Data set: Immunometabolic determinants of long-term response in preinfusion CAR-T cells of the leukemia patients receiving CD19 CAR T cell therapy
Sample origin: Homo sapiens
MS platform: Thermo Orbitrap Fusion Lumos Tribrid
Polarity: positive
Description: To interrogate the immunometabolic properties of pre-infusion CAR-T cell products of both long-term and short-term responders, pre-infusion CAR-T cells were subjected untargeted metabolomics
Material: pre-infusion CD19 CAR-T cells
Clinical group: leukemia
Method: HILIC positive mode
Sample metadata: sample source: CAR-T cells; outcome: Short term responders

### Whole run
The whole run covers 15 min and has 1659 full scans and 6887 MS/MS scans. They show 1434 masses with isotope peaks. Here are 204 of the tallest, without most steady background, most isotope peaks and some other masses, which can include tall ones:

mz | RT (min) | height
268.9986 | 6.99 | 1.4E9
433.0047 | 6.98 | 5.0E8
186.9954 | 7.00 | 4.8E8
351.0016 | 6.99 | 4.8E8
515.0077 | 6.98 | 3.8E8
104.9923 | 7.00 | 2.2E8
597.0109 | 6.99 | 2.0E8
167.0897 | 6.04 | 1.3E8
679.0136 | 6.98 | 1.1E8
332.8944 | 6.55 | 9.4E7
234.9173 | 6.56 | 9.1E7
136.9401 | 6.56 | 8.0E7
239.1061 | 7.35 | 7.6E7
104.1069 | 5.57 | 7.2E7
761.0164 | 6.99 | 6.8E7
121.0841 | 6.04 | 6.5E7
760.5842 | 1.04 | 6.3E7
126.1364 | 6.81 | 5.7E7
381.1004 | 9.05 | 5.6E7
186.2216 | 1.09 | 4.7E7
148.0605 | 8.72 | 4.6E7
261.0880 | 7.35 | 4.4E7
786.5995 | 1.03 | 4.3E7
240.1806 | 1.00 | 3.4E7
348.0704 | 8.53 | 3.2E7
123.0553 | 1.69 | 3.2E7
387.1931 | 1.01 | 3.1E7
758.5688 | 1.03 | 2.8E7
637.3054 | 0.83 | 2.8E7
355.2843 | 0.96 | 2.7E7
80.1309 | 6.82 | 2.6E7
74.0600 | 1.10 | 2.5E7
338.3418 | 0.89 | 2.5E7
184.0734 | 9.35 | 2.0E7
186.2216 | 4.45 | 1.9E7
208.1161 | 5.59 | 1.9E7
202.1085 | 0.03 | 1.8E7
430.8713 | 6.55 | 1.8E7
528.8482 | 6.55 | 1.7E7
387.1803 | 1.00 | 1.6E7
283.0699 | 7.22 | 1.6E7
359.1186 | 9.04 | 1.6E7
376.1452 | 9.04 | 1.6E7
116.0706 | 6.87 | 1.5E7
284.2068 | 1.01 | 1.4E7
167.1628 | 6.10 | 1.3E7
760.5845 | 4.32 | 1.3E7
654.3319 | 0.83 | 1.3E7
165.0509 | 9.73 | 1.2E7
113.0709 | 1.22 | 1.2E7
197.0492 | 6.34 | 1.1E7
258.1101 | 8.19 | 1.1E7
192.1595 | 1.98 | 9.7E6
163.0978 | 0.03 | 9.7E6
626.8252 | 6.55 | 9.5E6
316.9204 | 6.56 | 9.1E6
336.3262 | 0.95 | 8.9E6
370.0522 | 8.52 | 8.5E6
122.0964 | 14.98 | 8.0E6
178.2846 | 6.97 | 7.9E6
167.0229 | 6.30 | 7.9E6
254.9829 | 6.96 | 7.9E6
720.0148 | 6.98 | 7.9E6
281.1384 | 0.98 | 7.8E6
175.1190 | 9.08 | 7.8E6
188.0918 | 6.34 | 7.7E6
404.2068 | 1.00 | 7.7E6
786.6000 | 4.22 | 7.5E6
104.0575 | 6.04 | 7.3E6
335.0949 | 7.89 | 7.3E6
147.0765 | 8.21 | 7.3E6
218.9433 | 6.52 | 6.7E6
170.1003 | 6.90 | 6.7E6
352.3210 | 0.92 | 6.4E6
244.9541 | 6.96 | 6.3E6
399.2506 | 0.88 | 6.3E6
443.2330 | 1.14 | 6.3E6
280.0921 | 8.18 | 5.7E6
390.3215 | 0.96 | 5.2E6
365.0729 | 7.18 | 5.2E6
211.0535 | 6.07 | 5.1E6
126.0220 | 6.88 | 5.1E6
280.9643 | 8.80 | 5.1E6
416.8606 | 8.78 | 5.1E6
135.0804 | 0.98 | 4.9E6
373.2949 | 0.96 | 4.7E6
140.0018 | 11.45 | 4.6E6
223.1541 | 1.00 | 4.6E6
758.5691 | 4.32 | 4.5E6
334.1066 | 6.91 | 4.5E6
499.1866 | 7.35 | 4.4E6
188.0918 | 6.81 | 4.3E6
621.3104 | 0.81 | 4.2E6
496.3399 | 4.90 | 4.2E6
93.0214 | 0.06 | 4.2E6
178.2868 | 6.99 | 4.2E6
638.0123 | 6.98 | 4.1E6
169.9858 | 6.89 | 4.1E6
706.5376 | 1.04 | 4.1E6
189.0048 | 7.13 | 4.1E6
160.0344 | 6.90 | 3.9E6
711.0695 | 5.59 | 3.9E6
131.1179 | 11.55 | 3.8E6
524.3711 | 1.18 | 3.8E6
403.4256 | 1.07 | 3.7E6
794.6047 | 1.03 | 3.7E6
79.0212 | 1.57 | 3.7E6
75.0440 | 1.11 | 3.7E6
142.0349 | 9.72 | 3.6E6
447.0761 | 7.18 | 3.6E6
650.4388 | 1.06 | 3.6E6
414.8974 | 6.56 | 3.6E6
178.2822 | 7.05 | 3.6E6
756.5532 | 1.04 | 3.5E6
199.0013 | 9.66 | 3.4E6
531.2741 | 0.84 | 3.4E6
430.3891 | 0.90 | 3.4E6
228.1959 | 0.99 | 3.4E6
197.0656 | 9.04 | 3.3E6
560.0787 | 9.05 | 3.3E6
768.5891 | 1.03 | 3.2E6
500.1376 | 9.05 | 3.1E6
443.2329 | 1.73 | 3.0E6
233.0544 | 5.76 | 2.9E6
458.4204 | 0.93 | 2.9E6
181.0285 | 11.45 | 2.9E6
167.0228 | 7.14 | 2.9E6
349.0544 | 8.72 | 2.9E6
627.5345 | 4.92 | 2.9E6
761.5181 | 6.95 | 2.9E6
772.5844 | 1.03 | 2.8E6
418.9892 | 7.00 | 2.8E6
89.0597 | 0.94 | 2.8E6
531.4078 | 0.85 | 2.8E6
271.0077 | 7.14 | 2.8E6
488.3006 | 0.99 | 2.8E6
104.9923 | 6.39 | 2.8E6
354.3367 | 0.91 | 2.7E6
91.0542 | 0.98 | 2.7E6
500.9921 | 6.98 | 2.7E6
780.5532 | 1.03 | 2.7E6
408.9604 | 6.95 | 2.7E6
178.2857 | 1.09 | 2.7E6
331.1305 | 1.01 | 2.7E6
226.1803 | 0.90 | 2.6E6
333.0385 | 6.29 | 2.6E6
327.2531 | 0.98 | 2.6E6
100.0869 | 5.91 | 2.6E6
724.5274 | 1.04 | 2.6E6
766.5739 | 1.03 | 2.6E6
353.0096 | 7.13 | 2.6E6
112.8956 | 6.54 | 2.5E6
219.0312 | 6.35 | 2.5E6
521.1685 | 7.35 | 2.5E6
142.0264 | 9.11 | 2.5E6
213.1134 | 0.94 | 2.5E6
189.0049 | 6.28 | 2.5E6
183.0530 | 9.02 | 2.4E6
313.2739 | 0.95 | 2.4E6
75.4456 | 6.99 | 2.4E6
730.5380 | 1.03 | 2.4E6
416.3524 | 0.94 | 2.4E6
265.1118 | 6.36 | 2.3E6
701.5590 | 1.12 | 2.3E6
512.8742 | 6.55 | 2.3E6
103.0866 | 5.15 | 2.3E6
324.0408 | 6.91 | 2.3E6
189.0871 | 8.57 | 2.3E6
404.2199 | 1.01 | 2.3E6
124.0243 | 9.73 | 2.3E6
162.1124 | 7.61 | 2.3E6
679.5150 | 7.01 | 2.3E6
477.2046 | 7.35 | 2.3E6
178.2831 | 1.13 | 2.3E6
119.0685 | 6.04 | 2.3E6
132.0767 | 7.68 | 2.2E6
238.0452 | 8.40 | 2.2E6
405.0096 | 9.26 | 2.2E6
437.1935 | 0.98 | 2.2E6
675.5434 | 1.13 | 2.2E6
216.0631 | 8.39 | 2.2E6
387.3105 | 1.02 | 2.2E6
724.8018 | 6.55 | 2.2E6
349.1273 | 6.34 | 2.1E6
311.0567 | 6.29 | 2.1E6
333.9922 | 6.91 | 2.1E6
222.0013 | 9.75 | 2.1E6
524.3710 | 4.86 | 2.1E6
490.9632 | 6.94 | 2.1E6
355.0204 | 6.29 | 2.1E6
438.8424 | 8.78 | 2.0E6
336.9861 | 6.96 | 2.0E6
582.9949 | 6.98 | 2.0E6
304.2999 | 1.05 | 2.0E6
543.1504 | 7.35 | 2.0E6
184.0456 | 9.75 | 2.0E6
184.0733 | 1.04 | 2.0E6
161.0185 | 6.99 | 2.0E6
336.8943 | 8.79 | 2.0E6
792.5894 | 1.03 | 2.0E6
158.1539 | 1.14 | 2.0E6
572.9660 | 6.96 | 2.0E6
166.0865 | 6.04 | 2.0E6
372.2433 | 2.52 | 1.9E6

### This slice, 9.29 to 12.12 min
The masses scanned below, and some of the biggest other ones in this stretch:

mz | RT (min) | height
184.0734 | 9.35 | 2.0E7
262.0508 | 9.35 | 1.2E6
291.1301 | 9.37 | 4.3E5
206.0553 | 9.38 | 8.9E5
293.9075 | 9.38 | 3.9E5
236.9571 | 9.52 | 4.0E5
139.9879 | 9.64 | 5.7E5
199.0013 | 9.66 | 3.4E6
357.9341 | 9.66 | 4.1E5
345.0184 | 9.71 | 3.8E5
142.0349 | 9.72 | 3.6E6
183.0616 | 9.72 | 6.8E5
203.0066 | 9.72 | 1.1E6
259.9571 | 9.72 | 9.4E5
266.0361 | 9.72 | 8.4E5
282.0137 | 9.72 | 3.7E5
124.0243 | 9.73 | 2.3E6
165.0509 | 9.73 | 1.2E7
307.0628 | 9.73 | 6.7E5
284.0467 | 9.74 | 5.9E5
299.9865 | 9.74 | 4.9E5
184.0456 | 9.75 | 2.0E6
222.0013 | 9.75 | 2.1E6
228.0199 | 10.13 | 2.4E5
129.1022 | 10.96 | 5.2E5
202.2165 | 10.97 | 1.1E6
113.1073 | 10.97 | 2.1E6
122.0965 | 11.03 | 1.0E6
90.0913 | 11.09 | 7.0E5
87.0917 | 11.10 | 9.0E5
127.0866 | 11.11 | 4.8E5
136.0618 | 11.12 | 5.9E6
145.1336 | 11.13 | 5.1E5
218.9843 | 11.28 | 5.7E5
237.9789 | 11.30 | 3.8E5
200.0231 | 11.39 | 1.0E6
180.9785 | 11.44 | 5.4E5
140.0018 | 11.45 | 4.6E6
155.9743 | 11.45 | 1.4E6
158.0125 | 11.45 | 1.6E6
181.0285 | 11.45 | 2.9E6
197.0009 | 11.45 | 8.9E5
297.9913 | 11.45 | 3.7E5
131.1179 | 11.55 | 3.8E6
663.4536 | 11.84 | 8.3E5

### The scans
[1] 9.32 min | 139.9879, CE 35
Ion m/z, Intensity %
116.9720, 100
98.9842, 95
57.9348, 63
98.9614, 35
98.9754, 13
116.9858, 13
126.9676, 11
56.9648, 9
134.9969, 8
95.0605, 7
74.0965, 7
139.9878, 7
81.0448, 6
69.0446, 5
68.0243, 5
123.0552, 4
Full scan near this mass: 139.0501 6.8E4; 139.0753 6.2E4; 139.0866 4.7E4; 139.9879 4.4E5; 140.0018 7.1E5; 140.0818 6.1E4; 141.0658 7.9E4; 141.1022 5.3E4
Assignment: Likely inorganic or metal-containing ion. The spectrum may be mixed.

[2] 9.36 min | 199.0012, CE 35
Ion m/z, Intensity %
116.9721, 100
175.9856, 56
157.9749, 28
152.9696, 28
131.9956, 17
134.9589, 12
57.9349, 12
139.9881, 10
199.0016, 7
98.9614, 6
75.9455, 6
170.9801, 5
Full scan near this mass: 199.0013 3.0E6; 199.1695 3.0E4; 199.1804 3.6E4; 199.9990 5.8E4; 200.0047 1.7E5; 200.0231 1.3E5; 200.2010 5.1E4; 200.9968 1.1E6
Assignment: Likely inorganic or metal-containing ion.

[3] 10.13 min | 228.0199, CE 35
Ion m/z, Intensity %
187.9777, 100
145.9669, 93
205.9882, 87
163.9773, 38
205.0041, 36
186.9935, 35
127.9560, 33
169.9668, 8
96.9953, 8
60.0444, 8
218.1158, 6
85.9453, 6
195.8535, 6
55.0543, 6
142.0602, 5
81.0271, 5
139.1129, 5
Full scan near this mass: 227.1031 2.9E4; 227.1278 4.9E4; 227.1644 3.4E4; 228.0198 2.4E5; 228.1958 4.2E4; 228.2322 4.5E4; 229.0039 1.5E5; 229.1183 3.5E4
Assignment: Likely inorganic or metal-containing ion.

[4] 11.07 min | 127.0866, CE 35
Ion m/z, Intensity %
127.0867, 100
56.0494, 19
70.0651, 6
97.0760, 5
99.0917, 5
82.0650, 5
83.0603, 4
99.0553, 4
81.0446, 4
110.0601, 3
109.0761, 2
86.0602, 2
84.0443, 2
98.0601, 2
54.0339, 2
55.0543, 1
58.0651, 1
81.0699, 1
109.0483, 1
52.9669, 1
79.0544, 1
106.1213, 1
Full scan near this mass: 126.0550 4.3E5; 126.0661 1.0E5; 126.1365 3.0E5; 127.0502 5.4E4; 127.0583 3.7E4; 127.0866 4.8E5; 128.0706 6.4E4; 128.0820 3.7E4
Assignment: The ion is C6H11N2O+. May be an in-source fragment.
Peaks: 127.0867 precursor; 110.0601 C6H8NO+; 109.0761 C6H9N2+; 99.0917 C5H11N2+; 99.0553 C4H7N2O+; 98.0601 C5H8NO+; 97.0760 C5H9N2+; 86.0602 C4H8NO+; 84.0443 C4H6NO+; 83.0603 C4H7N2+; 82.0650 C5H8N+; 81.0446 C4H5N2+; 70.0651 C4H8N+; 58.0651 C3H8N+; 56.0494 C3H6N+; 55.0543 C4H7+; 54.0339 C3H4N+

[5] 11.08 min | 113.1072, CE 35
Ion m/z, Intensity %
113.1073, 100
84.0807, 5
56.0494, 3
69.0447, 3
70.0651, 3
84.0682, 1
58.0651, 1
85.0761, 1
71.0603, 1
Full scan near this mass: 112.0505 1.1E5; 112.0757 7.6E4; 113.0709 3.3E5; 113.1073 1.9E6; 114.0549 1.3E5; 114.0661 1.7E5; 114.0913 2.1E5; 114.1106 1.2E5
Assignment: [M+H]+, C6H12N2, C1CN2CCN1CC2, 1,4-Diazabicyclo[2.2.2]octane [level 2].
Peaks: 113.1073 precursor; 84.0807 C5H10N+; 70.0651 C4H8N+; 58.0651 C3H8N+; 56.0494 C3H6N+

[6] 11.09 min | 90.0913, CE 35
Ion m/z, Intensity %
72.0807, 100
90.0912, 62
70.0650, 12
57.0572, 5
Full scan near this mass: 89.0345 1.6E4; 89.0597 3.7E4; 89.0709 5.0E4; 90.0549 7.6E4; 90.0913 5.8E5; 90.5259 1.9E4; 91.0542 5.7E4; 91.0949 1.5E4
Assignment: Likely formula C4H11NO ([M+H]+, ion C4H12NO+).
Ranked candidates for C4H11NO [M+H]+: Dimethylethanolamine, CN(C)CCO: 0.21; 2-(ethylamino)ethanol, CCNCCO: 0.03; none of these: 0.76
Peaks: 90.0912 precursor; 72.0807 C4H10N+

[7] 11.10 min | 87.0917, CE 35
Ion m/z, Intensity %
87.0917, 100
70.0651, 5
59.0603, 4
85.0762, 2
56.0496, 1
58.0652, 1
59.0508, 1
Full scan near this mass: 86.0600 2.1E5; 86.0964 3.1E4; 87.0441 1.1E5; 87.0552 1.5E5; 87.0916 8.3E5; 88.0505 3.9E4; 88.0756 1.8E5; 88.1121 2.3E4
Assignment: The ion is C4H11N2+.
Peaks: 87.0917 precursor; 70.0651 C4H8N+; 59.0603 C2H7N2+; 58.0652 C3H8N+; 56.0496 C3H6N+

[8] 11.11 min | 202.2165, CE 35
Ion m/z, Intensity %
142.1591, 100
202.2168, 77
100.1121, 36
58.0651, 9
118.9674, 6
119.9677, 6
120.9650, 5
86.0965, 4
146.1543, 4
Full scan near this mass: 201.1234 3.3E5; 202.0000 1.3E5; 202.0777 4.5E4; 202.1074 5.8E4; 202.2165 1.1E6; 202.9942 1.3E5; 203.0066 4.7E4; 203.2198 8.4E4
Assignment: Likely formula C12H27NO ([M+H]+, ion C12H28NO+). Class: Organonitrogen compounds.
Ranked candidates for C12H27NO [M+H]+: 4-(dibutylamino)butan-2-ol, CCCCN(CCCC)CCC(C)O (in silico): 0.15; none of these: 0.85
Peaks: 202.2168 precursor; 146.1543 C8H20NO+; 142.1591 C9H20N+; 100.1121 C6H14N+; 86.0965 C5H12N+; 58.0651 C3H8N+

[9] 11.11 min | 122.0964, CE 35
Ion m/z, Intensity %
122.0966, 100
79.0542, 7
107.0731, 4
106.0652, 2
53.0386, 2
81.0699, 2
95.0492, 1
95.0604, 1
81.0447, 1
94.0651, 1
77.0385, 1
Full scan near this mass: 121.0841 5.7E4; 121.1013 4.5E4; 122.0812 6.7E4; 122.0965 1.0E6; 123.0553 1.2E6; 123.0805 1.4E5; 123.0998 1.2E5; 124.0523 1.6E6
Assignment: Likely formula C8H11N ([M+H]+, ion C8H12N+). Class: Pyridines and derivatives.
Ranked candidates for C8H11N [M+H]+: 2,4,6-Trimethylpyridine, Cc1cc(C)nc(C)c1: 0.41; 2,3,6-trimethylpyridine, Cc1ccc(C)c(C)n1: 0.06; none of these: 0.53
Peaks: 122.0966 precursor; 107.0731 C7H9N+•; 106.0652 C7H8N+; 94.0651 C6H8N+; 81.0699 C6H9+; 79.0542 C6H7+; 77.0385 C6H5+; 53.0386 C4H5+

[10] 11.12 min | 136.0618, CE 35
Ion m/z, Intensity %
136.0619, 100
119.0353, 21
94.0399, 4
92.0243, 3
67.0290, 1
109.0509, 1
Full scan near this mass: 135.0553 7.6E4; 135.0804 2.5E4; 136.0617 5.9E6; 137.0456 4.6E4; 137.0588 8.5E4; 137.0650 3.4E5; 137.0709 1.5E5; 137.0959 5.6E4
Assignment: [M+H]+, C5H5N5, n1cnc(N)c2nc[nH]c12, Adenine [level 2] A positional isomer or stereoisomer could give the same spectrum.
Peaks: 136.0619 precursor; 119.0353 C5H3N4+; 109.0509 C4H5N4+; 94.0399 C4H4N3+; 92.0243 C4H2N3+; 67.0290 C3H3N2+

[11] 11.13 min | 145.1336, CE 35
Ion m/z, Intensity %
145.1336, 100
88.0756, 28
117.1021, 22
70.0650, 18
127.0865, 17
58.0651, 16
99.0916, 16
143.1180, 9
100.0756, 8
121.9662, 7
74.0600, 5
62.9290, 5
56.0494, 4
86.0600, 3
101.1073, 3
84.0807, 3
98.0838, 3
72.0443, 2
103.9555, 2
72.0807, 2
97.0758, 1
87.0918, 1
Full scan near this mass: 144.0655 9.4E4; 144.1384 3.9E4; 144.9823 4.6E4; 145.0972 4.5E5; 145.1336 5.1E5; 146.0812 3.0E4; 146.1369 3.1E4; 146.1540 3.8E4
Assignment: Likely formula C7H16N2O ([M+H]+, ion C7H17N2O+).
Ranked candidates for C7H16N2O [M+H]+: 2-(4-methylpiperazin-1-yl)ethanol, CN1CCN(CCO)CC1: 0.50; 2-(1,4-diazepan-1-yl)ethanol, OCCN1CCCNCC1: 0.09; none of these: 0.41
Peaks: 145.1336 precursor; 117.1021 C5H13N2O+; 101.1073 C5H13N2+; 100.0756 C5H10NO+; 99.0916 C5H11N2+; 97.0758 C5H9N2+; 88.0756 C4H10NO+; 87.0918 C4H11N2+; 86.0600 C4H8NO+; 84.0807 C5H10N+; 74.0600 C3H8NO+; 72.0807 C4H10N+; 72.0443 C3H6NO+; 70.0650 C4H8N+; 58.0651 C3H8N+; 56.0494 C3H6N+

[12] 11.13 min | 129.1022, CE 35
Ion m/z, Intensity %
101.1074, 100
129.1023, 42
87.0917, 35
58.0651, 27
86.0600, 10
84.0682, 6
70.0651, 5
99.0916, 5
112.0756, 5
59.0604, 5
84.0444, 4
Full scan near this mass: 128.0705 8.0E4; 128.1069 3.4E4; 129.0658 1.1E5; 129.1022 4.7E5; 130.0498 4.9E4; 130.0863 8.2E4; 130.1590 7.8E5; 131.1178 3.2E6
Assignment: Likely formula C6H12N2O ([M+H]+, ion C6H13N2O+).
Ranked candidates for C6H12N2O [M+H]+: 4-methylpiperazine-1-carbaldehyde, CN1CCN(C=O)CC1: 0.35; 1-Acetylpiperazine, CC(=O)N1CCNCC1: 0.04; none of these: 0.61
Peaks: 129.1023 precursor; 112.0756 C6H10NO+; 101.1074 C5H13N2+; 99.0916 C5H11N2+; 87.0917 C4H11N2+; 86.0600 C4H8NO+; 84.0444 C4H6NO+; 70.0651 C4H8N+; 59.0604 C2H7N2+; 58.0651 C3H8N+

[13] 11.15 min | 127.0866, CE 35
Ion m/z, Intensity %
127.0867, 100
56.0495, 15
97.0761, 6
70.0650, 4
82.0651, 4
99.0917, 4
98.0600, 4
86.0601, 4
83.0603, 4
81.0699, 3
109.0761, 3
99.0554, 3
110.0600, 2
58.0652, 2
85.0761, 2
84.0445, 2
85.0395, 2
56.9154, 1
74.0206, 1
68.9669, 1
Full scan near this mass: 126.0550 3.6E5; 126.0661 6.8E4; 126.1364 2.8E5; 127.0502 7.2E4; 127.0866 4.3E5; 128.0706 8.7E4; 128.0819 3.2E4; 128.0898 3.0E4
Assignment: The ion is C6H11N2O+. May be an in-source fragment.
Peaks: 127.0867 precursor; 110.0600 C6H8NO+; 109.0761 C6H9N2+; 99.0917 C5H11N2+; 99.0554 C4H7N2O+; 98.0600 C5H8NO+; 97.0761 C5H9N2+; 86.0601 C4H8NO+; 85.0761 C4H9N2+; 85.0395 C3H5N2O+; 84.0445 C4H6NO+; 83.0603 C4H7N2+; 82.0651 C5H8N+; 70.0650 C4H8N+; 58.0652 C3H8N+; 56.0495 C3H6N+

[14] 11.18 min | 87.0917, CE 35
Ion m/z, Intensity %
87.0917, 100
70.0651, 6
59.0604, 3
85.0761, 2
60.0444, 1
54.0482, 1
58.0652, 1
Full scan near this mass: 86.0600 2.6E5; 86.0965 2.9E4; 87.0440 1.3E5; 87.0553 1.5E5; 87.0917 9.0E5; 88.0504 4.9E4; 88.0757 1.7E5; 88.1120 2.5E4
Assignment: The ion is C4H11N2+.
Peaks: 87.0917 precursor; 70.0651 C4H8N+; 59.0604 C2H7N2+; 58.0652 C3H8N+

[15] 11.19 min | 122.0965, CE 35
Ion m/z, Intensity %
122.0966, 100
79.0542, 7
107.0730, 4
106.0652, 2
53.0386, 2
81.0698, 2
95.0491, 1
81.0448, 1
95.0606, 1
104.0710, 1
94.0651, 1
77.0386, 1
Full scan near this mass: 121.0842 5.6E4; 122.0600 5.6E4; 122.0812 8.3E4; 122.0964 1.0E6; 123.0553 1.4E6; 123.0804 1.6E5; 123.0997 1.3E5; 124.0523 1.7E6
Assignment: Likely formula C8H11N ([M+H]+, ion C8H12N+). Class: Pyridines and derivatives.
Ranked candidates for C8H11N [M+H]+: 2,4,6-Trimethylpyridine, Cc1cc(C)nc(C)c1: 0.41; 2,3,6-trimethylpyridine, Cc1ccc(C)c(C)n1: 0.06; none of these: 0.53
Peaks: 122.0966 precursor; 107.0730 C7H9N+•; 106.0652 C7H8N+; 94.0651 C6H8N+; 81.0698 C6H9+; 79.0542 C6H7+; 77.0386 C6H5+; 53.0386 C4H5+

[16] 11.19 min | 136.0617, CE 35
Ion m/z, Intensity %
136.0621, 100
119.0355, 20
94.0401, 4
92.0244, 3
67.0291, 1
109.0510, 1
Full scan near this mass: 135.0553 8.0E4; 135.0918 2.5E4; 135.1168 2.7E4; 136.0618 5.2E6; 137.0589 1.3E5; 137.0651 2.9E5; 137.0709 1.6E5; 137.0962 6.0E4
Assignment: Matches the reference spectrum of Adenine. Formula C5H5N5, ion [M+H]+, structure Nc1ncnc2[nH]cnc12.
Peaks: 136.0621 precursor; 119.0355 C5H3N4+; 109.0510 C4H5N4+; 94.0401 C4H4N3+; 92.0244 C4H2N3+; 67.0291 C3H3N2+

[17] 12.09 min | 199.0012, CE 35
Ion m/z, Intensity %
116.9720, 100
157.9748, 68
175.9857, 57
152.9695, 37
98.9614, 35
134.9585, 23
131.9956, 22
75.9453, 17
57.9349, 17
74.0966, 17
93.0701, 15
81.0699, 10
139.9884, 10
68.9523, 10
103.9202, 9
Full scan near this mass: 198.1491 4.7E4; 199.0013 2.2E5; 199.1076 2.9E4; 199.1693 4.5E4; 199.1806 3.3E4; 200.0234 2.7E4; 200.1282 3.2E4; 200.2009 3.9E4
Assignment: Likely inorganic or metal-containing ion.

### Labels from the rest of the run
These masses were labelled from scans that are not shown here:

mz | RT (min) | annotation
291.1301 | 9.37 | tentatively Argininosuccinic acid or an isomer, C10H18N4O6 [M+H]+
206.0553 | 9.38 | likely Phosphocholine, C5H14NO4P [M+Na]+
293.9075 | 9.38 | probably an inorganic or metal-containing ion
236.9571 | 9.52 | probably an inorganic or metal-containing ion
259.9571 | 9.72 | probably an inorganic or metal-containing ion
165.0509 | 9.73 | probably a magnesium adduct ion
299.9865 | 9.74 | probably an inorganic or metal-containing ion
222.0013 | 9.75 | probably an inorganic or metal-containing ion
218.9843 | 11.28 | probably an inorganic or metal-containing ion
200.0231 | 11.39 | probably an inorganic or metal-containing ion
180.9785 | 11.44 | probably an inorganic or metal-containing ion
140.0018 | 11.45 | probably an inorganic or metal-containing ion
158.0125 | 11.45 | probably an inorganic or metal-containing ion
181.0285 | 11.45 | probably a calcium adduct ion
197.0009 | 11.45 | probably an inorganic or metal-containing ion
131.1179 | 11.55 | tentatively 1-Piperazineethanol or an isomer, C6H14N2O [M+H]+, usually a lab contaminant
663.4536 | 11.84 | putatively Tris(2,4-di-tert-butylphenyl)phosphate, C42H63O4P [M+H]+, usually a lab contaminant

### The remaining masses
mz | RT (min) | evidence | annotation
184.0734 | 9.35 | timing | probably [M+H]+ of the molecule that gives 206.0553 (likely Phosphocholine)
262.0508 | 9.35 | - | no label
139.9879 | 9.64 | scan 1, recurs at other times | probably an inorganic or metal-containing ion (perhaps background, or a peak's tail)
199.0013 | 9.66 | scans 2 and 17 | probably an inorganic or metal-containing ion
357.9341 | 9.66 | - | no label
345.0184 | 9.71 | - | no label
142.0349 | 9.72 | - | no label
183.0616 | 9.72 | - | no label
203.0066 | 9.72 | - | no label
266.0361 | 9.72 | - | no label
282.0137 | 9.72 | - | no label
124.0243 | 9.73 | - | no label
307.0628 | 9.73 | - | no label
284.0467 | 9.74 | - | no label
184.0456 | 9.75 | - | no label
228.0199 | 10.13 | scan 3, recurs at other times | probably an inorganic or metal-containing ion (perhaps background, or a peak's tail)
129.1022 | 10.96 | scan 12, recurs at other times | probably C6H12N2O [M+H]+ (perhaps background, or a peak's tail)
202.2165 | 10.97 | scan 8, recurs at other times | probably C12H27NO [M+H]+ (perhaps background, or a peak's tail)
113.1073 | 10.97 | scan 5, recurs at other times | putatively 1,4-Diazabicyclo[2.2.2]octane, C6H12N2 [M+H]+, usually a lab contaminant (perhaps background, or a peak's tail)
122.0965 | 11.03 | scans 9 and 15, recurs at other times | probably C8H11N [M+H]+ (perhaps background, or a peak's tail)
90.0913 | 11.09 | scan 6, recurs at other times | probably C4H11NO [M+H]+ (perhaps background, or a peak's tail)
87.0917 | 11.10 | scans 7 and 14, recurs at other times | C4H11N2+ (perhaps background, or a peak's tail)
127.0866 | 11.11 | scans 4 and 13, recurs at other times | C6H11N2O+ (perhaps background, or a peak's tail)
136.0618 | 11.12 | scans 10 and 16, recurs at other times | putatively Adenine, C5H5N5 [M+H]+ (perhaps background, or a peak's tail)
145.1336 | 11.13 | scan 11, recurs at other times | probably C7H16N2O [M+H]+ (perhaps background, or a peak's tail)
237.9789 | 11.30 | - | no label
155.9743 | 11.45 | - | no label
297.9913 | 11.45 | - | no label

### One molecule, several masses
- At 9.38 min, 2 masses probably come from one molecule, likely Phosphocholine (C5H14NO4P): 206.0553 [M+Na]+ and 184.0734 [M+H]+.